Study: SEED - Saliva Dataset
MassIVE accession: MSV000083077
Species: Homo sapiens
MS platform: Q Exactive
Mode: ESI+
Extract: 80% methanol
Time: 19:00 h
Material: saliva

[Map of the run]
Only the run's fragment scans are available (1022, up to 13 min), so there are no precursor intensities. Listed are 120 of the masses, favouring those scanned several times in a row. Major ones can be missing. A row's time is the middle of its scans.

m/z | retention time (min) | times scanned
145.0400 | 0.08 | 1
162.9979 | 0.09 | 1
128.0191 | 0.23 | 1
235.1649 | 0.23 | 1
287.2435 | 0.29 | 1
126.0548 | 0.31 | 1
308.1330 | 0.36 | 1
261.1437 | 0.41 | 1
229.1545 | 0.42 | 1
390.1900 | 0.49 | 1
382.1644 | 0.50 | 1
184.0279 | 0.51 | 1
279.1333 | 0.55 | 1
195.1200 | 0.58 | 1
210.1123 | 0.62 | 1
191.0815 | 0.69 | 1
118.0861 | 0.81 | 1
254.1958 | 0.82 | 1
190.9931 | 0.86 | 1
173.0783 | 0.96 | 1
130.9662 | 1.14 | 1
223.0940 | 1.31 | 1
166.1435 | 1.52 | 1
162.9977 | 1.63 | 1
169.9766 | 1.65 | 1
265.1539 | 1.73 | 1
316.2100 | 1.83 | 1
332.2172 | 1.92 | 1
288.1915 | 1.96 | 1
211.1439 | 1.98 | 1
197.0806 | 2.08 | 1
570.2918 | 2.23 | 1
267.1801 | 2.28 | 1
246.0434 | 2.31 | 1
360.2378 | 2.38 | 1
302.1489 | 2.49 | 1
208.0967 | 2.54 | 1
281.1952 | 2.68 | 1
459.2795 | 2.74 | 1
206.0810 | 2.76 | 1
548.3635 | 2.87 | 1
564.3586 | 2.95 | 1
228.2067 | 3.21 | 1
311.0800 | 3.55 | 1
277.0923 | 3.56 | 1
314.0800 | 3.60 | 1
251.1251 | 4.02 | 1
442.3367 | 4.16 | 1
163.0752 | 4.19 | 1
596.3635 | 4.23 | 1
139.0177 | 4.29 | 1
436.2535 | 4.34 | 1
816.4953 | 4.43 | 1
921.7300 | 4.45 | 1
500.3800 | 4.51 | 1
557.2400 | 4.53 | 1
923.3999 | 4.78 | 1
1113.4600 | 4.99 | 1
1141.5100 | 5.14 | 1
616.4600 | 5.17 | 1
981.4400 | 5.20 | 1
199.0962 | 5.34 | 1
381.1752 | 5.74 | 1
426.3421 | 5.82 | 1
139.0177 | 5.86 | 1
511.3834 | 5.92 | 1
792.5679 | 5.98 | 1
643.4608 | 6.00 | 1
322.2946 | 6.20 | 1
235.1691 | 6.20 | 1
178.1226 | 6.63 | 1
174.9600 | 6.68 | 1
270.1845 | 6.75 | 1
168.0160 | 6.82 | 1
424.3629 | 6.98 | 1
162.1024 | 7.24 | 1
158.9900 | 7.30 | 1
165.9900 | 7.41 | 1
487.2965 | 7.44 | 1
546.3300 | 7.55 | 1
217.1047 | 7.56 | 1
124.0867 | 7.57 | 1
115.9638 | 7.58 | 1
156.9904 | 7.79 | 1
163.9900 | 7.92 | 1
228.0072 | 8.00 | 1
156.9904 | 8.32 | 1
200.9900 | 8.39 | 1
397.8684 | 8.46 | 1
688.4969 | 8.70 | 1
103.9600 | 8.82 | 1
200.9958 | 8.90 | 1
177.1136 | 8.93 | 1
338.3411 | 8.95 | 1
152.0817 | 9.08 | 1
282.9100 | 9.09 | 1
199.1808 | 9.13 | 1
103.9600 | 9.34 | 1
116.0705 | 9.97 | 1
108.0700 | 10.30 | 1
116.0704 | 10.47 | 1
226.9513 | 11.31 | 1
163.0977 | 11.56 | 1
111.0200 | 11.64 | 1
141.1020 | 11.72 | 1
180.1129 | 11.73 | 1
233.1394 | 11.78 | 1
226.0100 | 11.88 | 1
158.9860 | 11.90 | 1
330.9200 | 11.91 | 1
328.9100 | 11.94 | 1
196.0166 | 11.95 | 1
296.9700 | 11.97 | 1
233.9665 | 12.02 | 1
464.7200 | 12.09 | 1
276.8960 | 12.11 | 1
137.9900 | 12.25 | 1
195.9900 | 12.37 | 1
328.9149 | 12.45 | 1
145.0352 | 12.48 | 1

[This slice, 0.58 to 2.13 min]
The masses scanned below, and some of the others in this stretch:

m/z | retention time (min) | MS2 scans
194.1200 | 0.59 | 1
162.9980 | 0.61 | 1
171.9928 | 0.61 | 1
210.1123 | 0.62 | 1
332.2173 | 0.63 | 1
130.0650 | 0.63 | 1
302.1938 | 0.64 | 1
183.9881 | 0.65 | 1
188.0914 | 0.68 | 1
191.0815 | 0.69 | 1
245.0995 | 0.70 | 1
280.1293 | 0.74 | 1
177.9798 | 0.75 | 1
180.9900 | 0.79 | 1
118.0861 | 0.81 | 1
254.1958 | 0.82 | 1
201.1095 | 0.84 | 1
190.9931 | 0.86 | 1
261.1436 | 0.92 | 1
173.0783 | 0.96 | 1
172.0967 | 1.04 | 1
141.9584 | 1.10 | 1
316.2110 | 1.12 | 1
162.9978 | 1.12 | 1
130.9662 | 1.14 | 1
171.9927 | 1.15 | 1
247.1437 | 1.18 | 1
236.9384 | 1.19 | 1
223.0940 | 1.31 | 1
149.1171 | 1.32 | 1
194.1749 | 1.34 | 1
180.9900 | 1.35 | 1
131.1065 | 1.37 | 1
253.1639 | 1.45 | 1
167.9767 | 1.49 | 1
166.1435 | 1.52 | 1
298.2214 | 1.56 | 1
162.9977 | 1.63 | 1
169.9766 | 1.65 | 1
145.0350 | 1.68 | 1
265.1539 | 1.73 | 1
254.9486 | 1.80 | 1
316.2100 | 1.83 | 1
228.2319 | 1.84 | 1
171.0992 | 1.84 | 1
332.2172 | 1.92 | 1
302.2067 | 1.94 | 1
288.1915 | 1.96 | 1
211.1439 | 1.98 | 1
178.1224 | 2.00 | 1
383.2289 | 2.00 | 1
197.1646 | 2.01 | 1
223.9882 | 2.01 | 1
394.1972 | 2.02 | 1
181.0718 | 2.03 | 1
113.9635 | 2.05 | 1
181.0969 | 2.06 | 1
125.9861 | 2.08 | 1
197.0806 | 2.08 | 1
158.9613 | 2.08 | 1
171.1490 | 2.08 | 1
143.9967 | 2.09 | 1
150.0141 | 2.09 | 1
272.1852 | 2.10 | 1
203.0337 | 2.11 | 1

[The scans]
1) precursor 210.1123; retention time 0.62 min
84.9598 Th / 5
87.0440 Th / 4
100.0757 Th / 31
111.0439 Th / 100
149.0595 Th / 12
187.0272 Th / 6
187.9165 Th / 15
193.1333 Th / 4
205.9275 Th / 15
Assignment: The ion is C11H16NO3+. Confidence 0.93.
Peak assignments:
- m/z 149.0595 C9H9O2+ (loss of C2H7NO)
- m/z 111.0439 C6H7O2+ (loss of C5H9NO)
- m/z 100.0757 C5H10NO+
- m/z 87.0440 C4H7O2+

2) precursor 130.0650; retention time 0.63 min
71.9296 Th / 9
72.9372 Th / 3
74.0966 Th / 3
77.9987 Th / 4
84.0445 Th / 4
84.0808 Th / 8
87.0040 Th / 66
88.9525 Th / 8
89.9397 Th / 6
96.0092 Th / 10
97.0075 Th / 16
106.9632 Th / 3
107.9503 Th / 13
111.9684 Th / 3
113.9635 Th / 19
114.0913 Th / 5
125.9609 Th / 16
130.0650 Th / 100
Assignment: Tentative composition C9H8N+. The call may need more than this one scan. Some main peaks are unassigned, so the spectrum may be mixed.

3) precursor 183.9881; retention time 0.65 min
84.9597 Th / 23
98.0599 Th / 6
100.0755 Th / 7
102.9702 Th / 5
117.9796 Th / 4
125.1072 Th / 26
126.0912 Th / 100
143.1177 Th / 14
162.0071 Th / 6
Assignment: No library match. No confident formula.

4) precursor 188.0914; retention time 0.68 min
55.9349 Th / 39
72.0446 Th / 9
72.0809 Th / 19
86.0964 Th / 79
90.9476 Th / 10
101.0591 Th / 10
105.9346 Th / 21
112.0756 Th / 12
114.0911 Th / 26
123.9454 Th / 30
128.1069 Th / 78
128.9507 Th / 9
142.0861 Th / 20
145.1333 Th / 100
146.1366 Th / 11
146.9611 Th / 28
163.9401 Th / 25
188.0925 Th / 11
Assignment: The ion is C8H14NO4+. This scan alone may not settle the call.

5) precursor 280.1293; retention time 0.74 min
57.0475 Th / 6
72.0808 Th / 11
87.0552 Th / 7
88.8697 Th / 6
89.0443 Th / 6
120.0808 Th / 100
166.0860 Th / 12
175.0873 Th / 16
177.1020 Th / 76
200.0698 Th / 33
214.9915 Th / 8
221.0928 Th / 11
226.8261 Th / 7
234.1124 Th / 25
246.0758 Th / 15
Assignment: Tentatively asparaginyl-phenylalanine, NC(=O)CC(N)C(=O)NC(Cc1ccccc1)C(=O)O or a related isomer (C13H17N3O4, [M+H]+). Confidence 0.54.
Peak assignments:
- m/z 221.0928 C11H13N2O3+ (loss of C2H5NO)
- m/z 200.0698 C12H10NO2+
- m/z 177.1020 C10H13N2O+
- m/z 175.0873 C10H11N2O+
- m/z 166.0860 C9H12NO2+
- m/z 120.0808 C8H10N+
- m/z 87.0552 C3H7N2O+
- m/z 72.0808 C4H10N+

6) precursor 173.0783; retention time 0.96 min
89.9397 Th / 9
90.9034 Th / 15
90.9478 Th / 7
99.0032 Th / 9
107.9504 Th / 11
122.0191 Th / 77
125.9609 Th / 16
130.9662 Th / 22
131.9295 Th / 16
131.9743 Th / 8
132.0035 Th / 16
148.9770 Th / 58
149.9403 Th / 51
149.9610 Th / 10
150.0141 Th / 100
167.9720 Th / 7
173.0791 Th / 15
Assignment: Tentative composition C6H14NaO4+. The call may need more than this one scan. Some main peaks are unassigned, so the spectrum may be mixed.

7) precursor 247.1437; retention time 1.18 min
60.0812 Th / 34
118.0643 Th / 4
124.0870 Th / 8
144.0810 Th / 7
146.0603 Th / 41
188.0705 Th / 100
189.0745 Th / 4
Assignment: Level 2: Hypaphorine | C14H18N2O2 | [M+H]+ | C[N+](C)(C)C(Cc1c[nH]c2ccccc12)C(=O)[O-].
Peak assignments:
- m/z 188.0705 C11H10NO2+ (loss of C3H9N)
- m/z 146.0603 C9H8NO+
- m/z 144.0810 C10H10N+
- m/z 118.0643 C8H8N+ (piece *c1c[nH]c2ccccc12)
- m/z 60.0812 C3H10N+ protonated trimethylamine

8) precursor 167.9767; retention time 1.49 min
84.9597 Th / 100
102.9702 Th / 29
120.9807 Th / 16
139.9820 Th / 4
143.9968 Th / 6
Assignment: Likely inorganic or metal-containing ion. Confidence 0.80.

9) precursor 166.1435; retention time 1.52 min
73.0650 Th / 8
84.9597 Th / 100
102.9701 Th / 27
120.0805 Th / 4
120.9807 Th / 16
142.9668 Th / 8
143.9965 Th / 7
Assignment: C7H20NO3+; most likely C7H16O3 as [M+NH4]+. No structure assigned. Some main peaks are unassigned, so the spectrum may be mixed.

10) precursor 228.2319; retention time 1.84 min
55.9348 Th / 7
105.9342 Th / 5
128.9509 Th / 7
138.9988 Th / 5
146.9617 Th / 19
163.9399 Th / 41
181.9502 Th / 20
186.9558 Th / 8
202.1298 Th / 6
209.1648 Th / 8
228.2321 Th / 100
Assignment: Likely inorganic or metal-containing ion. Confidence 0.80.

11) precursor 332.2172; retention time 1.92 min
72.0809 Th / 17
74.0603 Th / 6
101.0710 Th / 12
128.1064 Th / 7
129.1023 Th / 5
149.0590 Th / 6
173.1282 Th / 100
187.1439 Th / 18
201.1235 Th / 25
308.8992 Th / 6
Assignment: C15H30N3O5+; most likely C15H29N3O5 as [M+H]+. No structure assigned. Confidence 0.98.
Peak assignments:
- m/z 201.1235 C9H17N2O3+
- m/z 187.1439 C9H19N2O2+
- m/z 173.1282 C8H17N2O2+
- m/z 149.0590 C9H9O2+
- m/z 129.1023 C6H13N2O+
- m/z 128.1064 C7H14NO+
- m/z 101.0710 C4H9N2O+
- m/z 74.0603 C3H8NO+
- m/z 72.0809 C4H10N+
Candidates for C15H29N3O5 [M+H]+, with the chance of each:
- 0.21 Thr-Val-Leu, CC(C)CC(NC(=O)C(NC(=O)C(N)C(C)O)C(C)C)C(=O)O
- 0.09 Thr-Val-Ile, CCC(C)C(NC(=O)C(NC(=O)C(N)C(C)O)C(C)C)C(=O)O
- 0.70 none of these

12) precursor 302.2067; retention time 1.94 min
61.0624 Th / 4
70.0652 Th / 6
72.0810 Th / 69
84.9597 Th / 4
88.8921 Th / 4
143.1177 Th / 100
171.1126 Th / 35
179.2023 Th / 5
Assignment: C14H28N3O4+; most likely C14H27N3O4 as [M+H]+. No structure assigned. Confidence 0.96.
Peak assignments:
- m/z 171.1126 C8H15N2O2+
- m/z 143.1177 C7H15N2O+
- m/z 72.0810 C4H10N+
- m/z 70.0652 C4H8N+
Candidates for C14H27N3O4 [M+H]+, with the chance of each:
- 0.17 Ala-Val-Ile, CCC(C)C(NC(=O)C(NC(=O)C(C)N)C(C)C)C(=O)O
- 0.12 Ala-Val-Leu, CC(C)CC(NC(=O)C(NC(=O)C(C)N)C(C)C)C(=O)O
- 0.71 none of these

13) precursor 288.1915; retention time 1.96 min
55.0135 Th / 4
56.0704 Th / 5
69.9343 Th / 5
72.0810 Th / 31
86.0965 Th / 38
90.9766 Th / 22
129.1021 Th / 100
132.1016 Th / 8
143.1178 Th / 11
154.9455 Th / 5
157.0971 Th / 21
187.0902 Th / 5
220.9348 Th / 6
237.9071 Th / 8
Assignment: C13H26N3O4+; most likely C13H25N3O4 as [M+H]+. No structure assigned. Confidence 0.97.
Peak assignments:
- m/z 157.0971 C7H13N2O2+
- m/z 143.1178 C7H15N2O+
- m/z 132.1016 C6H14NO2+
- m/z 129.1021 C6H13N2O+
- m/z 86.0965 C5H12N+
- m/z 72.0810 C4H10N+
Candidates for C13H25N3O4 [M+H]+, with the chance of each:
- 0.32 Gly-Val-Leu, CC(C)CC(NC(=O)C(NC(=O)CN)C(C)C)C(=O)O
- 0.07 Gly-Val-Ile, CCC(C)C(NC(=O)C(NC(=O)CN)C(C)C)C(=O)O
- 0.61 none of these

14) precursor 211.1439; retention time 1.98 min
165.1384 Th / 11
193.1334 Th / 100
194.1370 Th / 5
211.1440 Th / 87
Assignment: Tentatively 8-(1H-imidazol-5-yl)octanoic acid, O=C(O)CCCCCCCc1cnc[nH]1 (C11H18N2O2, [M+H]+). Confidence 0.54.
Peak assignments:
- m/z 211.1440 C11H19N2O2+ precursor
- m/z 193.1334 C11H17N2O+ (loss of H2O)
- m/z 165.1384 C10H17N2+ (loss of CH2O2)
Candidates for C11H18N2O2 [M+H]+, with the chance of each:
- 0.54 8-(1H-imidazol-5-yl)octanoic acid, O=C(O)CCCCCCCc1cnc[nH]1
- 0.46 none of these

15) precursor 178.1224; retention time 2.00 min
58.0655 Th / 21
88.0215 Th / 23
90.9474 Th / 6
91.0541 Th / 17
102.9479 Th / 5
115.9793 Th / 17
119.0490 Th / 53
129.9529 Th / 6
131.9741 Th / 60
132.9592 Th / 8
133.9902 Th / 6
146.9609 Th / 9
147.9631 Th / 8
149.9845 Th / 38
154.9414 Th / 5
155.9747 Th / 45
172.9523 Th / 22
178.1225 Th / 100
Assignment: The ion is C11H16NO+. Some main peaks are unassigned, so the spectrum may be mixed.

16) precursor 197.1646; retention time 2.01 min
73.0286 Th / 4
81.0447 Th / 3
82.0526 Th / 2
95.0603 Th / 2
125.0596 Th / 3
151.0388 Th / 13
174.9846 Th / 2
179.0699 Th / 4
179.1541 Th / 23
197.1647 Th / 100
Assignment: C11H21N2O+; most likely C11H20N2O as [M+H]+. No structure assigned. Confidence 0.72.
Peak assignments:
- m/z 197.1647 C11H21N2O+ precursor
- m/z 179.1541 C11H19N2+ (loss of H2O)
- m/z 95.0603 C5H7N2+
- m/z 81.0447 C4H5N2+
Candidates for C11H20N2O [M+H]+, with the chance of each:
- 0.09 OCCCCCCCCc1cnc[nH]1 (in silico)
- 0.06 1-(1H-imidazol-2-yl)octan-2-ol, CCCCCCC(O)Cc1ncc[nH]1
- 0.05 8-(1H-imidazol-2-yl)octan-1-ol, OCCCCCCCCc1ncc[nH]1
- 0.80 none of these

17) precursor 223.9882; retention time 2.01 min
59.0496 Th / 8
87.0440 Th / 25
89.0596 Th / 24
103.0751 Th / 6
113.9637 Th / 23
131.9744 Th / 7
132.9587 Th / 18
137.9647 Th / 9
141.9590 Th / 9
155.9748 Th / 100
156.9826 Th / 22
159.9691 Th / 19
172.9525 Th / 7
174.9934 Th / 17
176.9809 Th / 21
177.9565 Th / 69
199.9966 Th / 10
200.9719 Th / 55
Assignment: Likely inorganic or metal-containing ion. Confidence 0.80.

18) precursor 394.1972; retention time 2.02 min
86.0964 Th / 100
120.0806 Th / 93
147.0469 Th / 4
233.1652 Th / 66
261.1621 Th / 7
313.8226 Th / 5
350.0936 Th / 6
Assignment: Tentatively Ile-Phe-Asp, CCC(C)C(N)C(=O)NC(Cc1ccccc1)C(=O)NC(CC(=O)O)C(=O)O or a related isomer (C19H27N3O6, [M+H]+). Confidence 0.50. Class: Carboxylic acids and derivatives.
Peak assignments:
- m/z 233.1652 C14H21N2O+
- m/z 120.0806 C8H10N+
- m/z 86.0964 C5H12N+

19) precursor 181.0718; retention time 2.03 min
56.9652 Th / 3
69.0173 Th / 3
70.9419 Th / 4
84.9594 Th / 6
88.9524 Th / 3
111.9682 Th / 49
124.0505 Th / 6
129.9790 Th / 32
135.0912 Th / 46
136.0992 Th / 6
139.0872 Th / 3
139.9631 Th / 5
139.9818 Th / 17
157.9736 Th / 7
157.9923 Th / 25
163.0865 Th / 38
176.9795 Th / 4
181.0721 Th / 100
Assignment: Tentative composition C7H9N4O2+. The call may need more than this one scan.

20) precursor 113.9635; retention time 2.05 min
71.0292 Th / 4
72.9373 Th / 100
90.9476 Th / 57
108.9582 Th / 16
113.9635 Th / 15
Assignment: Probably not a sample metabolite as such: iron adduct ion, FeC2H4NO+. Confidence 0.97.

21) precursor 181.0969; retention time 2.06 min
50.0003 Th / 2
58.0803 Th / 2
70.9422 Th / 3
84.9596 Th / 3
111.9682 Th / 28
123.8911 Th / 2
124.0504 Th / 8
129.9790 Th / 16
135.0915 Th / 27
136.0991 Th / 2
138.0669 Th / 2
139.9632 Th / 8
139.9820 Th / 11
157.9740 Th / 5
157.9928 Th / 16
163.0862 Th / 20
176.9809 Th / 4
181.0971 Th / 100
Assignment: Tentative composition C9H13N2O2+. This scan alone may not settle the call.

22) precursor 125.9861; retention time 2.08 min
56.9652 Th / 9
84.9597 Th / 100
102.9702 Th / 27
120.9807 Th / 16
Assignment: Probably not a sample metabolite as such: calcium adduct ion, CaC3H4NO2+. Confidence 0.65.

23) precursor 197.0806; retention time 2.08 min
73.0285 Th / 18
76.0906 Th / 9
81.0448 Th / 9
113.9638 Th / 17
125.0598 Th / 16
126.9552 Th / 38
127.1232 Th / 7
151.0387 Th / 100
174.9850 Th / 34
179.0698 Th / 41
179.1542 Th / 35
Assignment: C10H13O4+; most likely C10H12O4 as [M+H]+. No structure assigned. Confidence 0.78.
Peak assignments:
- m/z 179.0698 C10H11O3+ (loss of H2O)
- m/z 151.0387 C8H7O3+ (loss of C2H6O)
- m/z 125.0598 C7H9O2+ (loss of C3H4O2)
- m/z 73.0285 C3H5O2+
Candidates for C10H12O4 [M+H]+, with the chance of each:
- 0.20 beta-Hydroxypropiovanillone, COc1cc(C(=O)CCO)ccc1O
- 0.09 6-(3-hydroxypropyl)-1,3-benzodioxol-5-ol, OCCCc1cc2c(cc1O)OCO2
- 0.71 none of these

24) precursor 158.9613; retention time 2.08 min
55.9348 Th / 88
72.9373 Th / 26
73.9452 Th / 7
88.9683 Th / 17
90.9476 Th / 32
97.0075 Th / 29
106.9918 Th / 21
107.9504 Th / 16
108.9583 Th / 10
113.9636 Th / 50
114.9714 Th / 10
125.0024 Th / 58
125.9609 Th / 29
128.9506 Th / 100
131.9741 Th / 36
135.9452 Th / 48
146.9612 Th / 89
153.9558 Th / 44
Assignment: Likely salt cluster ion. Confidence 0.80.

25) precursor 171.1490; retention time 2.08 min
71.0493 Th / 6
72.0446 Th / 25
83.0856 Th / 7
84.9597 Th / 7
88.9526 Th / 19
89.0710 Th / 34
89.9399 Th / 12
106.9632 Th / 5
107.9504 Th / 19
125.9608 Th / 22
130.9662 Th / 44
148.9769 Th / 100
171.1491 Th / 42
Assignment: Tentative composition C9H19N2O+. Some main peaks are unassigned, so the spectrum may be mixed.

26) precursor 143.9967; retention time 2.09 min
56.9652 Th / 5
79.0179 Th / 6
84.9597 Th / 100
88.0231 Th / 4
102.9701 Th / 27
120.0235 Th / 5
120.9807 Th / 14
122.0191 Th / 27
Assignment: Likely inorganic or metal-containing ion. Confidence 0.80.

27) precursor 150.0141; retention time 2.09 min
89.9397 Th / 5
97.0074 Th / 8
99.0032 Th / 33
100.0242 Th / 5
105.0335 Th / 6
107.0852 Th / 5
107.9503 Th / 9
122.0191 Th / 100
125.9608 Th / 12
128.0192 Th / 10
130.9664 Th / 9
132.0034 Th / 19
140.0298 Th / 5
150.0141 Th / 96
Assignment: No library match. No confident formula. Neutral losses: H2O to 132.0034, CO to 122.0191.

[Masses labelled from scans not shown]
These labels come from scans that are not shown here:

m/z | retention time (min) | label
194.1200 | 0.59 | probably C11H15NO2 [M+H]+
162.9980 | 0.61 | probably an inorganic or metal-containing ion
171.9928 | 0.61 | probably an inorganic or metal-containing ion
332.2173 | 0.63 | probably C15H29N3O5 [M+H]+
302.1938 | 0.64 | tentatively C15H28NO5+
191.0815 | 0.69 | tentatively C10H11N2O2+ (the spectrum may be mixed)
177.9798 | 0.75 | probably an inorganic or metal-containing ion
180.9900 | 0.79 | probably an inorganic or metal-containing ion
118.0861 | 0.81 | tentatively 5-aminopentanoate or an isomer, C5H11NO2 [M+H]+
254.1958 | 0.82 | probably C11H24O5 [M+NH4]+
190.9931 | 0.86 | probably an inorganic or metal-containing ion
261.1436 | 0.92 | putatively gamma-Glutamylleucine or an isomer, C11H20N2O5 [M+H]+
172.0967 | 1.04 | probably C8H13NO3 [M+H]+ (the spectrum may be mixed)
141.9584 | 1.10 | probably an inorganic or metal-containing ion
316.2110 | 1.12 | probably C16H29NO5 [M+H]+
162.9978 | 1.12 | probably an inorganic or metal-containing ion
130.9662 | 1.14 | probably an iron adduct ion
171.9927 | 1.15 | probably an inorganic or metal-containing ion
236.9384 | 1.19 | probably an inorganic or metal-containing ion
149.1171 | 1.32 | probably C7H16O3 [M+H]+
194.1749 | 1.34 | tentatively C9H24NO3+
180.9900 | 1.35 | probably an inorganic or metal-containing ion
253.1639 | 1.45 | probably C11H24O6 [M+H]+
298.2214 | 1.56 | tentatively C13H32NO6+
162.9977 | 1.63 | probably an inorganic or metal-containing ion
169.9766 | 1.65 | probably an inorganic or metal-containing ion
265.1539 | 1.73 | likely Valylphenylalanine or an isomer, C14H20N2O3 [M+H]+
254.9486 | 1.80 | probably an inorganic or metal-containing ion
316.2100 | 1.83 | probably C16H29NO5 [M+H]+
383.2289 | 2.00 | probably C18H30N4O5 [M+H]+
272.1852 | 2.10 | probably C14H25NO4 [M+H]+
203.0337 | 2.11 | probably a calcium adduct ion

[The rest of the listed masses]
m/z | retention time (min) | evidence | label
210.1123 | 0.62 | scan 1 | C11H16NO3+
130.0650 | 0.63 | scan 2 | tentatively C9H8N+ (the spectrum may be mixed)
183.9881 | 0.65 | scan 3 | unknown
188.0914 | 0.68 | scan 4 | probably C8H14NO4+
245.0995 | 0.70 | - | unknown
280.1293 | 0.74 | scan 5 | tentatively asparaginyl-phenylalanine or an isomer, C13H17N3O4 [M+H]+
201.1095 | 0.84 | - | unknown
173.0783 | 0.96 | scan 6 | tentatively C6H14NaO4+ (the spectrum may be mixed)
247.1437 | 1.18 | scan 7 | putatively Hypaphorine, C14H18N2O2 [M+H]+
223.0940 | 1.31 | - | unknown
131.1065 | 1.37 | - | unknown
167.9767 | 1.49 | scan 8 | probably an inorganic or metal-containing ion
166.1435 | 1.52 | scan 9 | probably C7H16O3 [M+NH4]+ (the spectrum may be mixed)
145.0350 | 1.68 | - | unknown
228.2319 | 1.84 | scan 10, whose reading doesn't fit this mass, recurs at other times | unknown (perhaps background, or a peak's tail)
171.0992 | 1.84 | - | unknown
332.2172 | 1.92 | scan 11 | probably C15H29N3O5 [M+H]+
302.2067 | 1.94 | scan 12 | probably C14H27N3O4 [M+H]+
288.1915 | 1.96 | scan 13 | probably C13H25N3O4 [M+H]+
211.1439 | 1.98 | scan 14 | tentatively 8-(1H-imidazol-5-yl)octanoic acid, C11H18N2O2 [M+H]+
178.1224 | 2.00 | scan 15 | probably C11H16NO+ (the spectrum may be mixed)
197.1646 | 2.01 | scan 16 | probably C11H20N2O [M+H]+
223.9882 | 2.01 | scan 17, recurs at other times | probably an inorganic or metal-containing ion (perhaps background, or a peak's tail)
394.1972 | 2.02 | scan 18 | tentatively Ile-Phe-Asp or an isomer, C19H27N3O6 [M+H]+
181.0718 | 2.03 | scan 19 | tentatively C7H9N4O2+
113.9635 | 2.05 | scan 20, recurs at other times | probably an iron adduct ion (perhaps background, or a peak's tail)
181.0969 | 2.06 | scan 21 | tentatively C9H13N2O2+
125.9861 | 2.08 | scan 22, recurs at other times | probably a calcium adduct ion (perhaps background, or a peak's tail)
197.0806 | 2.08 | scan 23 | probably C10H12O4 [M+H]+
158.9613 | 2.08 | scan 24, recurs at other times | probably a salt cluster ion (perhaps background, or a peak's tail)
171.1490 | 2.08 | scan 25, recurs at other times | tentatively C9H19N2O+ (the spectrum may be mixed) (perhaps background, or a peak's tail)
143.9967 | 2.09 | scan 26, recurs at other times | probably an inorganic or metal-containing ion (perhaps background, or a peak's tail)
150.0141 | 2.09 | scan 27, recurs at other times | unknown (perhaps background, or a peak's tail)